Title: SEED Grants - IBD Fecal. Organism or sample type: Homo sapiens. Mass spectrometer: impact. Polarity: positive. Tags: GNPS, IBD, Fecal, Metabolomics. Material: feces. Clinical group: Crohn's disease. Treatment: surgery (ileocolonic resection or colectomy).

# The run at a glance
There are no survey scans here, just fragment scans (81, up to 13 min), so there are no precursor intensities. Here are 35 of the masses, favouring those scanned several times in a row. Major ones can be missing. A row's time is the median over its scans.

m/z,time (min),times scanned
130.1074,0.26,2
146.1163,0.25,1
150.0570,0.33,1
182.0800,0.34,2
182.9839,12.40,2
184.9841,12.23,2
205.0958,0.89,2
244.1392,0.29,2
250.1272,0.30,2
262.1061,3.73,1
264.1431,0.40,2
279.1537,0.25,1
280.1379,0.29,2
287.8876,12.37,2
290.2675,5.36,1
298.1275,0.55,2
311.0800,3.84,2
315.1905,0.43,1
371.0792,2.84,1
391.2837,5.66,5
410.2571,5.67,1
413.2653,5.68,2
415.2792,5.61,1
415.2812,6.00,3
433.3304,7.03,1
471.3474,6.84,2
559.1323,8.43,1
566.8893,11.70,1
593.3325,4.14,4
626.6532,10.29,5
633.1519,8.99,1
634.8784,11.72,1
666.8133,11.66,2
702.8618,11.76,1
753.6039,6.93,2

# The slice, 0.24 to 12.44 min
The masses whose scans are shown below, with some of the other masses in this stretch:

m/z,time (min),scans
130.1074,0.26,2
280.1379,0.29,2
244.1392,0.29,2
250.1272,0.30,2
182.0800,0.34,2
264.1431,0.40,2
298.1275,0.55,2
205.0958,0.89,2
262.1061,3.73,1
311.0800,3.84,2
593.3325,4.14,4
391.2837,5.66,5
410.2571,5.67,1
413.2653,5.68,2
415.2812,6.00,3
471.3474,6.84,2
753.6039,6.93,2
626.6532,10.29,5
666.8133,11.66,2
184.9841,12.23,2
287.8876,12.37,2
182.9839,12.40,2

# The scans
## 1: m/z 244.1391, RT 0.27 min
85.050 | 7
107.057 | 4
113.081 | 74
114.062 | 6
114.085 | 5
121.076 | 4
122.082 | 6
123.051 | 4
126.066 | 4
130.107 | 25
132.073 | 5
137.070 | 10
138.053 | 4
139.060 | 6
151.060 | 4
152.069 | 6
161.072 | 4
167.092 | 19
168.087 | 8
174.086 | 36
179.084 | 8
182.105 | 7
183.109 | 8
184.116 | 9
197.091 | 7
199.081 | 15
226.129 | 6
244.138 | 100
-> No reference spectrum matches. No confident formula. Precursor loses C2H7N to 199.081, C2H4O2 to 184.116.

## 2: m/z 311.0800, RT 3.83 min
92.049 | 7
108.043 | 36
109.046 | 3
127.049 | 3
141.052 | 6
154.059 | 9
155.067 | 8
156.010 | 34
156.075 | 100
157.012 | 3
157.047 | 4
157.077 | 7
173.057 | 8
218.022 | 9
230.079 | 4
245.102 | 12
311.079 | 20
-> Likely Sulfadimethoxine, COc1cc(NS(=O)(=O)c2ccc(N)cc2)nc(OC)n1 (C12H14N4O4S, [M+H]+). Class: Benzene and substituted derivatives.
Ranked candidates for C12H14N4O4S [M+H]+: 79% Sulfadimethoxine, COc1cc(NS(=O)(=O)c2ccc(N)cc2)nc(OC)n1 | 9% sulphamoprine, COc1cc(OC)nc(NS(=O)(=O)c2ccc(N)cc2)n1 | 5% Sulfadoxine, COc1ncnc(NS(=O)(=O)c2ccc(N)cc2)c1OC | 7% not listed
Peak assignments: 92.049 C6H6N+ | 108.043 C6H6NO+ | 154.059 C6H8N3O2+ | 156.010 C6H6NO2S+ | 156.075 C6H10N3O2+ | 218.022 C6H8N3O4S+ (loss of C6H7N) | 245.102 C12H13N4O2+ (loss of H2O2S) | 311.079 C12H15N4O4S+ (precursor)

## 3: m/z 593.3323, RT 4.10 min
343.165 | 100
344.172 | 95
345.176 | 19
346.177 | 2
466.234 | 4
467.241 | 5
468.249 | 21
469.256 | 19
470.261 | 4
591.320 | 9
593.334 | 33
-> Ion C33H45N4O6+, likely [M+H]+ of C33H44N4O6; structure open. Class: Tetrapyrroles and derivatives.
Ranked candidates for C33H44N4O6 [M+H]+: 12% CCC1=C(C)C(=O)NC1CC1=NC(=Cc2[nH]c(CC3NC(=O)C(CC)C3C)c(C)c2CCC(=O)O)C(CCC(=O)O)=C1C (in silico) | 4% CCC=C(C)C(Cc1[nH]c(C=C2N=C(CC3NC(=O)C(C)=C3CC)C(C)=C2CCC(=O)O)c(CCC(=O)O)c1C)NC=O | 84% not listed
Peak assignments: 344.172 C22H22N3O+ | 467.241 C28H35O6+ | 469.256 C28H37O6+ | 593.334 C33H45N4O6+ (precursor)

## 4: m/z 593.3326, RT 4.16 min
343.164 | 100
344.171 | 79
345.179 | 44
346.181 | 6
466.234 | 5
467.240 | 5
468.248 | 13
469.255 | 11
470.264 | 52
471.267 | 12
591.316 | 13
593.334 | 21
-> Ion C33H45N4O6+, likely [M+H]+ of C33H44N4O6; structure open. Class: Tetrapyrroles and derivatives.
Ranked candidates for C33H44N4O6 [M+H]+: 12% CCC1=C(C)C(=O)NC1CC1=NC(=Cc2[nH]c(CC3NC(=O)C(CC)C3C)c(C)c2CCC(=O)O)C(CCC(=O)O)=C1C (in silico) | 4% CCC=C(C)C(Cc1[nH]c(C=C2N=C(CC3NC(=O)C(C)=C3CC)C(C)=C2CCC(=O)O)c(CCC(=O)O)c1C)NC=O | 84% not listed
Peak assignments: 344.171 C22H22N3O+ | 345.179 C19H25N2O4+ | 466.234 C31H32NO3+ | 467.240 C28H35O6+ | 469.255 C28H37O6+ | 593.334 C33H45N4O6+ (precursor)

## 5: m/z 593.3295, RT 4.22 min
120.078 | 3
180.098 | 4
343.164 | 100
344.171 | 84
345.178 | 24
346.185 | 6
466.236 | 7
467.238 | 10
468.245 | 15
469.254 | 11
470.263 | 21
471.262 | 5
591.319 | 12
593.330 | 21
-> Ion C33H45N4O6+, likely [M+H]+ of C33H44N4O6; structure open. Class: Tetrapyrroles and derivatives.
Ranked candidates for C33H44N4O6 [M+H]+: 12% CCC1=C(C)C(=O)NC1CC1=NC(=Cc2[nH]c(CC3NC(=O)C(CC)C3C)c(C)c2CCC(=O)O)C(CCC(=O)O)=C1C (in silico) | 4% CCC=C(C)C(Cc1[nH]c(C=C2N=C(CC3NC(=O)C(C)=C3CC)C(C)=C2CCC(=O)O)c(CCC(=O)O)c1C)NC=O | 84% not listed
Peak assignments: 344.171 C22H22N3O+ | 345.178 C19H25N2O4+ | 466.236 C31H32NO3+ | 467.238 C28H35O6+ | 468.245 C26H34N3O5+ | 469.254 C28H37O6+ | 471.262 C30H35N2O3+ | 593.330 C33H45N4O6+ (precursor)

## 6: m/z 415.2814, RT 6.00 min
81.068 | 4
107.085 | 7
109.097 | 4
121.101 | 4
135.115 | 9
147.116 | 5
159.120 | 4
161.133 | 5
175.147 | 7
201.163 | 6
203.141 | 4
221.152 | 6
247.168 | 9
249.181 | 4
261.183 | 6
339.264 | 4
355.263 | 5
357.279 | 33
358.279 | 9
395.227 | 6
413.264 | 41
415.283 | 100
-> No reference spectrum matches. No confident formula. Fragments with one fitting formula: 147.116 C11H15+, 121.101 C9H13+, 107.085 C8H11+.

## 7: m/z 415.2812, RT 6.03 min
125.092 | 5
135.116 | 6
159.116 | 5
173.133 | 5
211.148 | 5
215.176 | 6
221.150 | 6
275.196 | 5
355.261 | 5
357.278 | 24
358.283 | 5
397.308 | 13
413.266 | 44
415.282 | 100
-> Composition C24H40NaO4+; not identified further. Class: Steroids and steroid derivatives.
Peak assignments: 125.092 C6H14NaO+ | 135.116 C10H15+ | 159.116 C12H15+ | 211.148 C16H19+ | 275.196 C16H28NaO2+ | 357.278 C24H37O2+ | 415.282 C24H40NaO4+ (precursor)

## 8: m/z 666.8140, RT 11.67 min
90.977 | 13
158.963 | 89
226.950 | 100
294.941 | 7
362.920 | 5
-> Reads as inorganic or metal-containing ion.

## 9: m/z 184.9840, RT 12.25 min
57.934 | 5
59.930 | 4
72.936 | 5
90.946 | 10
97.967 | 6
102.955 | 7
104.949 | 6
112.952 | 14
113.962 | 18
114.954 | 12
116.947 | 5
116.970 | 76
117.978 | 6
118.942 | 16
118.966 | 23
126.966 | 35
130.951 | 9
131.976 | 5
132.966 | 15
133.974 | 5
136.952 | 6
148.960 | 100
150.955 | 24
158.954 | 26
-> Reads as inorganic or metal-containing ion.

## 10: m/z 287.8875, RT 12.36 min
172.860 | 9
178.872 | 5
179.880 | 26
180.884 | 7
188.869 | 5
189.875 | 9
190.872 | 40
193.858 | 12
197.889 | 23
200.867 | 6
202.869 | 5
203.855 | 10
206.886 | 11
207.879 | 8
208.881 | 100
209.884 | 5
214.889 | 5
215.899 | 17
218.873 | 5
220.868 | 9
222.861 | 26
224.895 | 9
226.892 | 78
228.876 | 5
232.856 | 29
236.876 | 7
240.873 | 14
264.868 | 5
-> Reads as inorganic or metal-containing ion.

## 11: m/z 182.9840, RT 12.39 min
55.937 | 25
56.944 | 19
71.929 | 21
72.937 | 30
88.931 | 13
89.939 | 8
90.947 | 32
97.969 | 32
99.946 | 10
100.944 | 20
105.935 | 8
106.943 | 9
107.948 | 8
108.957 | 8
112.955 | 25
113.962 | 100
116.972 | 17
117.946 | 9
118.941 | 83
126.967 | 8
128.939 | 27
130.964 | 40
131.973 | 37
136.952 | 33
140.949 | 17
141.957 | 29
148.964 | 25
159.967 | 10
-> Reads as inorganic or metal-containing ion.

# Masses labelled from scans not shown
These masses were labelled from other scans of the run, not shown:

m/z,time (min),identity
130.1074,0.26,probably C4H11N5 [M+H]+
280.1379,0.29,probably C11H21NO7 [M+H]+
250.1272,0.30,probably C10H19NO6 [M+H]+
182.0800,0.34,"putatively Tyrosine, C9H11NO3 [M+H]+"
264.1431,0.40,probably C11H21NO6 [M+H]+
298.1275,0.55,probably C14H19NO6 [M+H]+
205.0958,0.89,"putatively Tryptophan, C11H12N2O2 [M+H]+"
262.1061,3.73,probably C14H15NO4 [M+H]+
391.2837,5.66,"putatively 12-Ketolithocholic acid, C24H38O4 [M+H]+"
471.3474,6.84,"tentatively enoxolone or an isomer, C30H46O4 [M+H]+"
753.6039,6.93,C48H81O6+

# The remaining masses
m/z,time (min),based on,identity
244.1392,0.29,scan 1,unassigned
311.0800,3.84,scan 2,"likely Sulfadimethoxine, C12H14N4O4S [M+H]+, often an added standard"
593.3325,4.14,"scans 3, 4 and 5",probably C33H44N4O6 [M+H]+
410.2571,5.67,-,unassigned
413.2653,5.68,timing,probably [M+Na]+ of the molecule that gives 391.2837 (putatively 12-Ketolithocholic acid)
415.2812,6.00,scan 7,C24H40NaO4+
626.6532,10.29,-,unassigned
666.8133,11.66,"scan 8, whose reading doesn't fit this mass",unassigned
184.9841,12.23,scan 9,probably an inorganic or metal-containing ion
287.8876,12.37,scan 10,probably an inorganic or metal-containing ion
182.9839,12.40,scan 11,probably an inorganic or metal-containing ion

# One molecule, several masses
- At 5.66 min, 2 masses probably come from one molecule, putatively 12-Ketolithocholic acid (C24H38O4): 391.2837 [M+H]+ and 413.2653 [M+Na]+.